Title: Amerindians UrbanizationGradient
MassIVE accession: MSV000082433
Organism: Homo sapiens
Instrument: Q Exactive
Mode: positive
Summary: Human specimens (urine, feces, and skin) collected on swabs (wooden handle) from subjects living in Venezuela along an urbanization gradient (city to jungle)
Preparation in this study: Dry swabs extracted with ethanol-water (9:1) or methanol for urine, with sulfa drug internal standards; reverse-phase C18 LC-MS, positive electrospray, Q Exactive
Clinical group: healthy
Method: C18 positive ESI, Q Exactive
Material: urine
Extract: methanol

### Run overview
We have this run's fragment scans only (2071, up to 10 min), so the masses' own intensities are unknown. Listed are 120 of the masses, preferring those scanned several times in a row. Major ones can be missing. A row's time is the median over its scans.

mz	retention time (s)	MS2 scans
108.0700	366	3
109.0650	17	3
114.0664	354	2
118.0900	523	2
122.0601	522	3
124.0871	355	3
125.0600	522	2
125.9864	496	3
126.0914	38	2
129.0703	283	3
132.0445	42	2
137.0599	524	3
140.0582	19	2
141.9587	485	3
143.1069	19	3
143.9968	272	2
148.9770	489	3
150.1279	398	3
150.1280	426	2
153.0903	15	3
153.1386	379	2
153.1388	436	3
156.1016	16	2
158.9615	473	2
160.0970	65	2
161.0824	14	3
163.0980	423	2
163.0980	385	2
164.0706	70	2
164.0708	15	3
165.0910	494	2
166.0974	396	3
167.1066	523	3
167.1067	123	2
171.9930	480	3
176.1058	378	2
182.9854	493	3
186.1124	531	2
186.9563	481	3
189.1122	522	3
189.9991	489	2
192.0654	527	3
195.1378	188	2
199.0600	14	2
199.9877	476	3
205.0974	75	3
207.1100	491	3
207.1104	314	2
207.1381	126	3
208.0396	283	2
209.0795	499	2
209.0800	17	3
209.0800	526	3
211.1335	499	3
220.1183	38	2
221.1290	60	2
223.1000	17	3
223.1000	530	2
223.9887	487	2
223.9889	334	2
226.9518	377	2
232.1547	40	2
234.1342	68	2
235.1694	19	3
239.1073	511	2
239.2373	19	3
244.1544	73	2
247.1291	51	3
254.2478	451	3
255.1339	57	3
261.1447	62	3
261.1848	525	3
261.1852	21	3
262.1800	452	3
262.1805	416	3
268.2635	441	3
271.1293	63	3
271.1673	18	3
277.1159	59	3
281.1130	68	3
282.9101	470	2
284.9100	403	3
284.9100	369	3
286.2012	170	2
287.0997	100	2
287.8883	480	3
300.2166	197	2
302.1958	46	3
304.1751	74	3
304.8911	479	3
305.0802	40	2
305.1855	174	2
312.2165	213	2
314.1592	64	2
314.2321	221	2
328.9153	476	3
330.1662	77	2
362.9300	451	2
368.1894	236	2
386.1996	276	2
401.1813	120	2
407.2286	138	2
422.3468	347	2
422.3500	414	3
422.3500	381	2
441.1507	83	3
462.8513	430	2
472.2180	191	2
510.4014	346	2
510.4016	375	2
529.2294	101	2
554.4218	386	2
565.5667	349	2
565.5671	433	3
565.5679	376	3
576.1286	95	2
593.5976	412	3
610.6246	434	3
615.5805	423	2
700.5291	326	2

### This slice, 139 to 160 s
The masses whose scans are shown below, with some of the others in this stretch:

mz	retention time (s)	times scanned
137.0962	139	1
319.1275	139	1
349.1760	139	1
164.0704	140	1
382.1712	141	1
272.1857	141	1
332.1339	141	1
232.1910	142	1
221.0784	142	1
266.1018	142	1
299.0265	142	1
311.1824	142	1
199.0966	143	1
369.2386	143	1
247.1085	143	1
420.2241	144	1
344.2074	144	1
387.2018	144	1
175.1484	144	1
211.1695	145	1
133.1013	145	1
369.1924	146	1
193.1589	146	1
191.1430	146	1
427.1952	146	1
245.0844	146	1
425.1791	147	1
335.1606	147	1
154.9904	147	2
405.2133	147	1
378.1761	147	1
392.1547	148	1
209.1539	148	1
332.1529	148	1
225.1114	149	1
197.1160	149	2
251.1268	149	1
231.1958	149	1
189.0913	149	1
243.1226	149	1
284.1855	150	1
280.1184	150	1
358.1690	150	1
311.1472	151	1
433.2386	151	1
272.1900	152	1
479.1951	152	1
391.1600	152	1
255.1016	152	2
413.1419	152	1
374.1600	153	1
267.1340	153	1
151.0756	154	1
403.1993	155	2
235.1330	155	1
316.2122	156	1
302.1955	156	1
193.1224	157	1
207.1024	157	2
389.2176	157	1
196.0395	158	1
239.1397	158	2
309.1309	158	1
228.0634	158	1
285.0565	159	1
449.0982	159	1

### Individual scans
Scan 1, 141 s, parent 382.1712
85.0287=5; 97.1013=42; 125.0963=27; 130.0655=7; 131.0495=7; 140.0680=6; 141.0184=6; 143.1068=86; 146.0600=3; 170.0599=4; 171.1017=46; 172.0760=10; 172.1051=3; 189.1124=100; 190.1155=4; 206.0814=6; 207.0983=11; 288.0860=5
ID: C15H28NO10+; most likely C15H24O10 as [M+NH4]+. No structure assigned. (p = 0.96).
Peak assignments: 85.0287 = C4H5O2+ | 97.1013 = C7H13+ | 125.0963 = C8H13O+ | 131.0495 = C9H7O+ | 141.0184 = C6H5O4+ | 143.1068 = C8H15O2+ | 170.0599 = C11H8NO+ | 171.1017 = C9H15O3+ | 172.0760 = C11H10NO+ | 189.1124 = C9H17O4+ | 206.0814 = C11H12NO3+

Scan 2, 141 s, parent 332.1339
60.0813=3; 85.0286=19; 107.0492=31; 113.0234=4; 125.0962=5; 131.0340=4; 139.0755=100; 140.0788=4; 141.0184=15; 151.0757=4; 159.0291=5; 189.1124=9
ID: C14H22NO8+; most likely C14H18O8 as [M+NH4]+. No structure assigned. (p = 0.93).
Peak assignments: 85.0286 = C4H5O2+ | 107.0492 = C7H7O+ | 125.0962 = C8H13O+ | 131.0340 = C5H7O4+ | 139.0755 = C8H11O2+ | 141.0184 = C6H5O4+ | 159.0291 = C6H7O5+ | 189.1124 = C9H17O4+

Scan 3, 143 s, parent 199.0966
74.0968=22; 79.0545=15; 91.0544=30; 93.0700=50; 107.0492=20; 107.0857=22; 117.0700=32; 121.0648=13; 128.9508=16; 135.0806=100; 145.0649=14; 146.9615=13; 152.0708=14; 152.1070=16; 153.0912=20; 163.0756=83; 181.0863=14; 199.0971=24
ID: C10H15O4+; most likely C10H14O4 as [M+H]+. No structure assigned. (p = 0.83).
Peak assignments: 79.0545 = C6H7+ | 91.0544 = C7H7+ | 93.0700 = C7H9+ | 107.0492 = C7H7O+ (loss of C3H8O3) | 107.0857 = C8H11+ (loss of C2H4O4) | 117.0700 = C9H9+ | 121.0648 = C8H9O+ (loss of C2H6O3) | 135.0806 = C9H11O+ (loss of CH2O2 + H2O) | 145.0649 = C10H9O+ (loss of 3 H2O) | 153.0912 = C9H13O2+ (loss of CH2O2) | 163.0756 = C10H11O2+ (loss of 2 H2O) | 181.0863 = C10H13O3+ (loss of H2O) | 199.0971 = C10H15O4+ (precursor)

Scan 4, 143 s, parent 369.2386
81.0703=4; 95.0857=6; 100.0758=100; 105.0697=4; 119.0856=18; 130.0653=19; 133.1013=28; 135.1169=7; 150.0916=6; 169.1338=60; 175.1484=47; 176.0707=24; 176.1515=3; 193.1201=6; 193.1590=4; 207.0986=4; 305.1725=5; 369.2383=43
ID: Tentative composition C19H33N2O5+. This scan alone may not settle the call. (p = 0.88).
Peak assignments: 95.0857 = C7H11+ | 100.0758 = C5H10NO+ | 119.0856 = C9H11+ | 130.0653 = C9H8N+ | 133.1013 = C10H13+ | 135.1169 = C10H15+ | 150.0916 = C9H12NO+ | 169.1338 = C9H17N2O+ | 175.1484 = C13H19+ | 176.0707 = C10H10NO2+ | 193.1590 = C13H21O+ | 369.2383 = C19H33N2O5+ (precursor)

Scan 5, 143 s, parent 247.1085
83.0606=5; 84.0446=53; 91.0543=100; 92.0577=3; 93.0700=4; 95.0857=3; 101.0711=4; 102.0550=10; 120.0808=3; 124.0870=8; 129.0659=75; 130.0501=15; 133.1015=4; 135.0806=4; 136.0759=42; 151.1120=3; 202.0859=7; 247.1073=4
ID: C13H14N2O3, [M+H]+: Antineoplaston A10 or an isomer (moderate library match). O=C1CCC(NC(=O)Cc2ccccc2)C(=O)N1.
Peak assignments: 83.0606 = C4H7N2+ | 84.0446 = C4H6NO+ | 91.0543 = C7H7+ | 101.0711 = C4H9N2O+ | 129.0659 = C5H9N2O2+ | 136.0759 = C8H10NO+ | 247.1073 = C13H15N2O3+ (precursor)

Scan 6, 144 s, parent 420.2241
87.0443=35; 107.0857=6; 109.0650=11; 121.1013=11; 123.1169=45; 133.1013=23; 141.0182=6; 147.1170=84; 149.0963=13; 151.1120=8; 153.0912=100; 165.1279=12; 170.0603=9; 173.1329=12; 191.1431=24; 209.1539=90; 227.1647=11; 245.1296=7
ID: C19H34NO9+; most likely C19H30O9 as [M+NH4]+. No structure assigned. (p = 0.79).
Peak assignments: 87.0443 = C4H7O2+ | 107.0857 = C8H11+ | 109.0650 = C7H9O+ | 121.1013 = C9H13+ | 123.1169 = C9H15+ | 133.1013 = C10H13+ | 141.0182 = C6H5O4+ | 147.1170 = C11H15+ | 149.0963 = C10H13O+ | 151.1120 = C10H15O+ | 153.0912 = C9H13O2+ | 165.1279 = C11H17O+ | 170.0603 = C11H8NO+ | 173.1329 = C13H17+ | 191.1431 = C13H19O+ | 209.1539 = C13H21O2+ | 227.1647 = C13H23O3+

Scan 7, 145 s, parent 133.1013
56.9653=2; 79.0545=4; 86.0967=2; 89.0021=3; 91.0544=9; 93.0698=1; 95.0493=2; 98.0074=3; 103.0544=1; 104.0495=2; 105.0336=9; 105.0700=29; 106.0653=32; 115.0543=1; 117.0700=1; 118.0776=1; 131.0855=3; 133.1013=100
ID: Composition C10H13+; not identified further.

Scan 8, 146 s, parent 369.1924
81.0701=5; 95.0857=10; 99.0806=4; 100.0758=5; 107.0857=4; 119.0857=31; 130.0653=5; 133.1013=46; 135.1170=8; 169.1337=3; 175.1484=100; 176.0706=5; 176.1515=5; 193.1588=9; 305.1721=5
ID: Tentative composition C19H29O7+. (p = 0.76).
Peak assignments: 81.0701 = C6H9+ | 95.0857 = C7H11+ | 119.0857 = C9H11+ | 133.1013 = C10H13+ | 135.1170 = C10H15+ | 175.1484 = C13H19+ | 193.1588 = C13H21O+

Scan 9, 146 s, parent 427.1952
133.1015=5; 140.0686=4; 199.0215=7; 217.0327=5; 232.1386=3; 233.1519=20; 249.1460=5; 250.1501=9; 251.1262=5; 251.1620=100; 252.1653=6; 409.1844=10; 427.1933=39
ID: C19H32NaO9+; most likely C19H32O9 as [M+Na]+. No structure assigned. (p = 0.93).
Peak assignments: 133.1015 = C10H13+ | 199.0215 = C6H8NaO6+ | 217.0327 = C6H10NaO7+ | 233.1519 = C13H22NaO2+ | 249.1460 = C13H22NaO3+ | 251.1262 = C12H20NaO4+ | 251.1620 = C13H24NaO3+ | 409.1844 = C19H30NaO8+ (loss of H2O) | 427.1933 = C19H32NaO9+ (precursor)

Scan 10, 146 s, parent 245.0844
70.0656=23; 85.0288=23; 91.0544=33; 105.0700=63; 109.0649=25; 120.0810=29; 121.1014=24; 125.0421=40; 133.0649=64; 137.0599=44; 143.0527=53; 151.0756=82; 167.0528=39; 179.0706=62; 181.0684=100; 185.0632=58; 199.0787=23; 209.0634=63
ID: Neutral losses: 2 H2O to 209.0634, CH2O2 to 199.0787, C2H4O2 to 185.0632, CH2O2 + H2O to 181.0684. Low-mass fragments fit 121.1014 C9H13+, 109.0649 C7H9O+, 105.0700 C8H9+, 91.0544 C7H7+, 85.0288 C4H5O2+.

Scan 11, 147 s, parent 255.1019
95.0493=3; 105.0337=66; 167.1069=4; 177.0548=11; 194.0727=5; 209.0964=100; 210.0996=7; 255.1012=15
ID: [M+H]+, C16H14O3, C(C)(C(=O)O)c1cccc(C(=O)c2ccccc2)c1, Ketoprofen [level 2].
Peak assignments: 105.0337 = C7H5O+ benzoyl | 177.0548 = C10H9O3+ from *C(=O)c1cccc(C(C)C(=O)O)c1 | 209.0964 = C15H13O+ (loss of CH2O2) | 255.1012 = C16H15O3+ (precursor)

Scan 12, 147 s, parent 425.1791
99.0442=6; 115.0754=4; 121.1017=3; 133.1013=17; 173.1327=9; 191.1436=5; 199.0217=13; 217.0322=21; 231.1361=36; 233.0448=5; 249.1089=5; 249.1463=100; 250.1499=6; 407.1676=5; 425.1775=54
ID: Elutes with scan 6, and the two masses fit one molecule, C19H30O9, as [M+NH4]+ there and [M+Na]+ here. The ion is then C19H30NaO9+.
Peak assignments: 99.0442 = C5H7O2+ | 133.1013 = C10H13+ | 173.1327 = C13H17+ | 191.1436 = C13H19O+ | 199.0217 = C6H8NaO6+ | 217.0322 = C6H10NaO7+ | 231.1361 = C13H20NaO2+ | 233.0448 = C12H9O5+ | 249.1089 = C12H18NaO4+ | 249.1463 = C13H22NaO3+ | 407.1676 = C19H28NaO8+ (loss of H2O) | 425.1775 = C19H30NaO9+ (precursor)

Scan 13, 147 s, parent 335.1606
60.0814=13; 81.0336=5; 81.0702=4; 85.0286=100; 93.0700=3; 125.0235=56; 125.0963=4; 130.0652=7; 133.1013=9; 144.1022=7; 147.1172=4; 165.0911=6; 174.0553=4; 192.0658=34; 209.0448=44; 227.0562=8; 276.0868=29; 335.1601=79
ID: C17H23N2O5+; most likely C17H22N2O5 as [M+H]+. No structure assigned. (p = 0.74).
Peak assignments: 60.0814 = C3H10N+ | 81.0336 = C5H5O+ | 81.0702 = C6H9+ | 85.0286 = C4H5O2+ | 125.0235 = C6H5O3+ | 130.0652 = C9H8N+ | 133.1013 = C10H13+ | 144.1022 = C7H14NO2+ | 147.1172 = C11H15+ | 165.0911 = C10H13O2+ | 192.0658 = C10H10NO3+ | 209.0448 = C10H9O5+ | 276.0868 = C14H14NO5+ (loss of C3H9N) | 335.1601 = C17H23N2O5+ (precursor)

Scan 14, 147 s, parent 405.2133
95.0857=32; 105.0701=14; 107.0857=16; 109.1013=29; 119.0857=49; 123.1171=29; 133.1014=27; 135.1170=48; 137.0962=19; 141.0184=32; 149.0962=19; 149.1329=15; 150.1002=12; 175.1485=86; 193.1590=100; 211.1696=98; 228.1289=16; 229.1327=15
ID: Comes out with scan 9, and together they fit one molecule, C19H32O9, as [M+Na]+ there and [M+H]+ here. So this ion is probably C19H33O9+.
Peak assignments: 95.0857 = C7H11+ | 105.0701 = C8H9+ | 107.0857 = C8H11+ | 109.1013 = C8H13+ | 119.0857 = C9H11+ | 123.1171 = C9H15+ | 133.1014 = C10H13+ | 135.1170 = C10H15+ | 137.0962 = C9H13O+ | 141.0184 = C6H5O4+ | 149.0962 = C10H13O+ | 149.1329 = C11H17+ | 175.1485 = C13H19+ | 193.1590 = C13H21O+ | 211.1696 = C13H23O2+

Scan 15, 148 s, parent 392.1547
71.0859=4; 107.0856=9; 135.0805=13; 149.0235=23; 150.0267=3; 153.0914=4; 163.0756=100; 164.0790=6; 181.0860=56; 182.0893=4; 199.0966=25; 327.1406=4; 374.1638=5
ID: C16H26NO10+; most likely C16H22O10 as [M+NH4]+. No structure assigned. (p = 0.98).
Ranked candidates for C16H22O10 [M+NH4]+: 13% CC(=CC1C(C(=O)OC2OC(C(=O)O)C(O)C(O)C2O)C1(C)C)C(=O)O | 87% none of these
Peak assignments: 107.0856 = C8H11+ | 135.0805 = C9H11O+ | 149.0235 = C8H5O3+ | 153.0914 = C9H13O2+ | 163.0756 = C10H11O2+ | 181.0860 = C10H13O3+ | 199.0966 = C10H15O4+

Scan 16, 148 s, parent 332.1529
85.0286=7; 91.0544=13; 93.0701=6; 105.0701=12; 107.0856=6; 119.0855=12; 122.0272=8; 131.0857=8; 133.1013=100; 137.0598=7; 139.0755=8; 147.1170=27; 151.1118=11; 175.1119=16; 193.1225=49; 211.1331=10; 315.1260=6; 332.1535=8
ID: Composition C15H26NO5S+; not identified further. (p = 0.99).
Peak assignments: 85.0286 = C4H5O2+ | 91.0544 = C7H7+ | 93.0701 = C7H9+ | 105.0701 = C8H9+ | 107.0856 = C8H11+ | 119.0855 = C9H11+ | 122.0272 = C3H8NO2S+ | 131.0857 = C10H11+ | 133.1013 = C10H13+ | 137.0598 = C8H9O2+ | 139.0755 = C8H11O2+ | 147.1170 = C11H15+ | 151.1118 = C10H15O+ | 175.1119 = C12H15O+ | 193.1225 = C12H17O2+ | 211.1331 = C12H19O3+ | 315.1260 = C15H23O5S+ (loss of NH3) | 332.1535 = C15H26NO5S+ (precursor)

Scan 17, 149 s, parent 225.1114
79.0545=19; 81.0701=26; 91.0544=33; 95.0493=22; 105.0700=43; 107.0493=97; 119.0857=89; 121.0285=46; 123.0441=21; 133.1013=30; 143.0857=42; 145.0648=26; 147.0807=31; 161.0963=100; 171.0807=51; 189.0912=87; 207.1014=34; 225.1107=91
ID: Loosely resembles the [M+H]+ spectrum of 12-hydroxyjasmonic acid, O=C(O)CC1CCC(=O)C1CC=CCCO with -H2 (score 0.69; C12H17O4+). Candidate ion formulas, none certain: C12H17O4+ 0.89. If C12H17O4+: assigned ions: 207.1014 C12H15O3+, 189.0912 C12H13O2+, 171.0807 C12H11O+, 161.0963 C11H13O+, 147.0807 C10H11O+, 145.0648 C10H9O+, 143.0857 C11H11+, 133.1013 C10H13+, 123.0441 C7H7O2+, 121.0285 C7H5O2+, 119.0857 C9H11+, 107.0493 C7H7O+, 105.0700 C8H9+, 95.0493 C6H7O+, 91.0544 C7H7+, 81.0701 C6H9+, 79.0545 C6H7+. Neutral losses: H2O to 207.1014, 2 H2O to 189.0912, 3 H2O to 171.0807, CH2O2 + H2O to 161.0963.

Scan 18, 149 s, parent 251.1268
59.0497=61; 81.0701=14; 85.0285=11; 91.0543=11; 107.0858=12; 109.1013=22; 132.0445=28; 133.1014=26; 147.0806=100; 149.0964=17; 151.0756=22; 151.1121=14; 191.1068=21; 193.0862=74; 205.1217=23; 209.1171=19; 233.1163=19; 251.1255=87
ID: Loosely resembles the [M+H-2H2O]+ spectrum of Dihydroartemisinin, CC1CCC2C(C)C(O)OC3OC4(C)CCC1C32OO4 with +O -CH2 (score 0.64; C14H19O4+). Candidate ion formulas, none certain: C14H19O4+ 0.87. The first would be C14H18O4 as [M+H]+. If C14H19O4+: assigned product ions: 233.1163 C14H17O3+, 209.1171 C12H17O3+, 205.1217 C13H17O2+, 193.0862 C11H13O3+, 191.1068 C12H15O2+, 151.1121 C10H15O+, 151.0756 C9H11O2+, 149.0964 C10H13O+, 147.0806 C10H11O+, 133.1014 C10H13+, 109.1013 C8H13+, 107.0858 C8H11+, 91.0543 C7H7+, 85.0285 C4H5O2+, 81.0701 C6H9+, 59.0497 C3H7O+. Neutral losses: H2O to 233.1163, C2H2O to 209.1171, CH2O2 to 205.1217, C2H4O2 to 191.1068.

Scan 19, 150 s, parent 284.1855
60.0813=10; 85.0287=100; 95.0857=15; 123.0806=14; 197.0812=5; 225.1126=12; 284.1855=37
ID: [M+H]+ of CAR 8:2, C15H25NO4 (rule-based lipid annotation). The chain is known only by its carbons and double bonds.
Peak assignments: 60.0813 = C3H10N+ | 85.0287 = C4H5O2+ | 95.0857 = C7H11+ | 123.0806 = C8H11O+ | 197.0812 = C10H13O4+ (loss of C5H13N) | 225.1126 = C12H17O4+ (loss of C3H9N) | 284.1855 = C15H26NO4+ (precursor)

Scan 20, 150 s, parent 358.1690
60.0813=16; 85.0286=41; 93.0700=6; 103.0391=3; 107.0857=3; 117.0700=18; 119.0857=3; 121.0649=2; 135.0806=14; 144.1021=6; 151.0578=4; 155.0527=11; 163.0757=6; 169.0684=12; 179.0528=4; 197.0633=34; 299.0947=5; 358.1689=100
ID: Candidate ion formulas, none certain: C17H28NO5S+ 0.77. If C17H28NO5S+: assigned ions: 299.0947 C14H19O5S+, 197.0633 C10H13O2S+, 179.0528 C10H11OS+, 169.0684 C9H13OS+, 163.0757 C10H11O2+, 155.0527 C8H11OS+, 151.0578 C9H11S+, 144.1021 C7H14NO2+, 135.0806 C9H11O+, 121.0649 C8H9O+, 119.0857 C9H11+, 117.0700 C9H9+, 107.0857 C8H11+, 103.0391 C4H7O3+, 93.0700 C7H9+, 85.0286 C4H5O2+, 60.0813 C3H10N+. Neutral losses: C3H9N to 299.0947.

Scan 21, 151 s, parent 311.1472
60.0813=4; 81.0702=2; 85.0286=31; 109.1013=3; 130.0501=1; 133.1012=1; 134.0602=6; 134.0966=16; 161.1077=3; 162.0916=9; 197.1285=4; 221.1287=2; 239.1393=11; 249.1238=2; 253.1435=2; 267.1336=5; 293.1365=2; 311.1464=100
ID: Tentative composition C14H24NaO6+. This scan alone may not settle the call.

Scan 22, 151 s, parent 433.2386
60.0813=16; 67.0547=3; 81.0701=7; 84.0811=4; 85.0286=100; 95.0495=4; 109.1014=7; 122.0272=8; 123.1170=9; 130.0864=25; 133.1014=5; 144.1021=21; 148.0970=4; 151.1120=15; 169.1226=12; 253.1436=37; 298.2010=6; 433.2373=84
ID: C20H37N2O6S+; most likely C20H36N2O6S as [M+H]+. No structure assigned. (p = 0.93).
Ranked candidates for C20H36N2O6S [M+H]+: 14% CCCCCC=CC(CC(=O)OC(CC(=O)[O-])C[N+](C)(C)C)SCC(N)C(=O)O (in silico) | 3% CCCCCC=CC(CC(=O)OC(CCC(=O)[O-])[N+](C)(C)C)SCC(N)C(=O)O (in silico) | 83% none of these
Peak assignments: 60.0813 = C3H10N+ | 81.0701 = C6H9+ | 85.0286 = C4H5O2+ | 95.0495 = C6H7O+ | 109.1014 = C8H13+ | 122.0272 = C3H8NO2S+ | 123.1170 = C9H15+ | 130.0864 = C6H12NO2+ | 133.1014 = C10H13+ | 144.1021 = C7H14NO2+ | 151.1120 = C10H15O+ | 169.1226 = C10H17O2+ | 253.1436 = C14H21O4+ | 298.2010 = C16H28NO4+ | 433.2373 = C20H37N2O6S+ (precursor)

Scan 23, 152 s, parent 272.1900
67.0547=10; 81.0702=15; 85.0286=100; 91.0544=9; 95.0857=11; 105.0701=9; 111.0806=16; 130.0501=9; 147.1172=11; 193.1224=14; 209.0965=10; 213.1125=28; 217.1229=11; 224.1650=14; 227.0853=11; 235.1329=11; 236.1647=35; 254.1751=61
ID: Low-mass fragments fit 95.0857 C7H11+, 81.0702 C6H9+, 67.0547 C5H7+.

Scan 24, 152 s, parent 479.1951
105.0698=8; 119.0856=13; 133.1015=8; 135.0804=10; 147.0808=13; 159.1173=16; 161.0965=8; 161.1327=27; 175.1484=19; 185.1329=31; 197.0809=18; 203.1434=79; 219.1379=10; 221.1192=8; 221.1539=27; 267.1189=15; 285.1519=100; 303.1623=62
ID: Tentative composition C20H32NO12+. The selected precursor is its M+1 isotope peak. (p = 0.64)

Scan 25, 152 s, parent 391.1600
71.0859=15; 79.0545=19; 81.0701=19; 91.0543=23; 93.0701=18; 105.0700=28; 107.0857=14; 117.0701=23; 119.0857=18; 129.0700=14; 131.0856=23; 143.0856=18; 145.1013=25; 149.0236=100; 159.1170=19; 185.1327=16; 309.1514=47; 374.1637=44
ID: Low-mass fragments fit 159.1170 C12H15+, 145.1013 C11H13+, 143.0856 C11H11+, 131.0856 C10H11+, 129.0700 C10H9+, 119.0857 C9H11+, 117.0701 C9H9+, 107.0857 C8H11+, 105.0700 C8H9+, 93.0701 C7H9+, 91.0543 C7H7+, 81.0701 C6H9+, 79.0545 C6H7+, 71.0859 C5H11+.

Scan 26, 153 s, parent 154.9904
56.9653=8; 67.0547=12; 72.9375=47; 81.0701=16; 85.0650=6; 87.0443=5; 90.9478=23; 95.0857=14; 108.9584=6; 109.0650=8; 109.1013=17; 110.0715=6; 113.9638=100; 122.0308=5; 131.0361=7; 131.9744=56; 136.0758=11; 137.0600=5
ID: Reads as inorganic or metal-containing ion. (p = 0.80)

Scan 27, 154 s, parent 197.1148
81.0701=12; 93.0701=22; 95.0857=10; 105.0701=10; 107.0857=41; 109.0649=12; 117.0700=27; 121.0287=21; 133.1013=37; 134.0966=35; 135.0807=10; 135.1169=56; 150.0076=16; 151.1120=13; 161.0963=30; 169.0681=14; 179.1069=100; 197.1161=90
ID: Tentative composition C9H18NaO3+. This spectrum alone may not be enough to confirm it.

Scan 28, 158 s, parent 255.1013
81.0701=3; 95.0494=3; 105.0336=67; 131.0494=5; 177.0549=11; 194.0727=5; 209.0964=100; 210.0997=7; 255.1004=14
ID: Neutral formula C16H14O3 ([M+H]+); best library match Ketoprofen, SMILES CC(C(=O)O)c1cccc(C(=O)c2ccccc2)c1.
Peak assignments: 95.0494 = C6H7O+ | 105.0336 = C7H5O+ benzoyl | 131.0494 = C9H7O+ | 177.0549 = C10H9O3+ from *C(=O)c1cccc(C(C)C(=O)O)c1 | 209.0964 = C15H13O+ (loss of CH2O2) | 255.1004 = C16H15O3+ (precursor)

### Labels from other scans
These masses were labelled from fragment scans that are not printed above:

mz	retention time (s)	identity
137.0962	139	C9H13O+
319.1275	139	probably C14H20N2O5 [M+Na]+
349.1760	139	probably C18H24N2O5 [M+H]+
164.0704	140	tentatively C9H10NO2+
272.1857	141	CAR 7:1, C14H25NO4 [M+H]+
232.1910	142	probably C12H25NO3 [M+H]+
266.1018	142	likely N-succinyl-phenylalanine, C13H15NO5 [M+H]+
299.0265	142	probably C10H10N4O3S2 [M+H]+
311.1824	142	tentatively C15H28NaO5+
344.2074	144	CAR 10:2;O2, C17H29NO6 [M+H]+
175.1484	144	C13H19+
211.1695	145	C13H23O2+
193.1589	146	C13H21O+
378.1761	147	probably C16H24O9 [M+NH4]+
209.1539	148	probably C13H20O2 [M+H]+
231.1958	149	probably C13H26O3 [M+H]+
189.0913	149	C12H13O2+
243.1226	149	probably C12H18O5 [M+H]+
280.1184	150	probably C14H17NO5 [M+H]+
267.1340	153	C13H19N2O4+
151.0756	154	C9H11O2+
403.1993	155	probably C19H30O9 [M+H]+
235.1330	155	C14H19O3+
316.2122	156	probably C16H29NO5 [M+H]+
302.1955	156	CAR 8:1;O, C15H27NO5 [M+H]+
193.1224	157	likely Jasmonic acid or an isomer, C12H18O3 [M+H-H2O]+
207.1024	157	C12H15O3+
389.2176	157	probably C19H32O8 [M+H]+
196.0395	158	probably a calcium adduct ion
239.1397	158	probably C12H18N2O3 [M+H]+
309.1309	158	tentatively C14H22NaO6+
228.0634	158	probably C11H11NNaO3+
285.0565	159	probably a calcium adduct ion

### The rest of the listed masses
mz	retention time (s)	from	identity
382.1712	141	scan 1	probably C15H24O10 [M+NH4]+
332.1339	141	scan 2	probably C14H18O8 [M+NH4]+
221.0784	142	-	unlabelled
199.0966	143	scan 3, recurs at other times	probably C10H14O4 [M+H]+ (perhaps background, or a peak's tail)
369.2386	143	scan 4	tentatively C19H33N2O5+
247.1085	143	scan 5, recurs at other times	tentatively Antineoplaston A10 or an isomer, C13H14N2O3 [M+H]+ (perhaps background, or a peak's tail)
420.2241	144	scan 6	probably C19H30O9 [M+NH4]+
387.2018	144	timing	probably [M+H-H2O]+ of the molecule that gives 405.2133 (C19H32O9)
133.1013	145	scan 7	probably C10H13+
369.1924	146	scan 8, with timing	probably [M+H-2H2O]+ of the molecule that gives 405.2133 (C19H32O9)
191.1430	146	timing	probably [M+H-H2O]+ of the molecule that gives 209.1539 (C13H20O2)
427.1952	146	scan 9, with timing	probably [M+Na]+ of the molecule that gives 405.2133 (C19H32O9)
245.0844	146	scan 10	unlabelled
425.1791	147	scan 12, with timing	probably [M+Na]+ of the molecule that gives 420.2241 (C19H30O9)
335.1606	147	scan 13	probably C17H22N2O5 [M+H]+
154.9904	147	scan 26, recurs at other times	probably an inorganic or metal-containing ion (perhaps background, or a peak's tail)
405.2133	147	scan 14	probably C19H32O9 [M+H]+
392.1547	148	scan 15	probably C16H22O10 [M+NH4]+
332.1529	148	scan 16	C15H26NO5S+
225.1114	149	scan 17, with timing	probably [M+H-H2O]+ of the molecule that gives 243.1226 (C12H18O5)
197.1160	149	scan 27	tentatively C9H18NaO3+
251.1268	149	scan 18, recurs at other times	unlabelled (perhaps background, or a peak's tail)
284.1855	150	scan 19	CAR 8:2, C15H25NO4 [M+H]+
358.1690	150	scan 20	unlabelled
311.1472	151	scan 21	tentatively C14H24NaO6+
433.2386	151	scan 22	probably C20H36N2O6S [M+H]+
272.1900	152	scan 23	unlabelled
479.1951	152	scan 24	perhaps an isotope peak of C20H32NO12+
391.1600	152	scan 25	unlabelled
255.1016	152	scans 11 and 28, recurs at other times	putatively Ketoprofen, C16H14O3 [M+H]+ (perhaps background, or a peak's tail)
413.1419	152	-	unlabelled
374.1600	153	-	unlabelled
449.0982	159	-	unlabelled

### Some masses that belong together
- At 144 s, 2 masses probably come from one molecule, C19H30O9: 420.2241 [M+NH4]+ and 425.1791 [M+Na]+.
- At 147 s, 4 masses probably come from one molecule, C19H32O9: 405.2133 [M+H]+, 427.1952 [M+Na]+, 387.2018 [M+H-H2O]+ and 369.1924 [M+H-2H2O]+.
- At 148 s, 2 masses probably come from one molecule, C13H20O2: 209.1539 [M+H]+ and 191.1430 [M+H-H2O]+.
- At 149 s, 2 masses probably come from one molecule, C12H18O5: 243.1226 [M+H]+ and 225.1114 [M+H-H2O]+.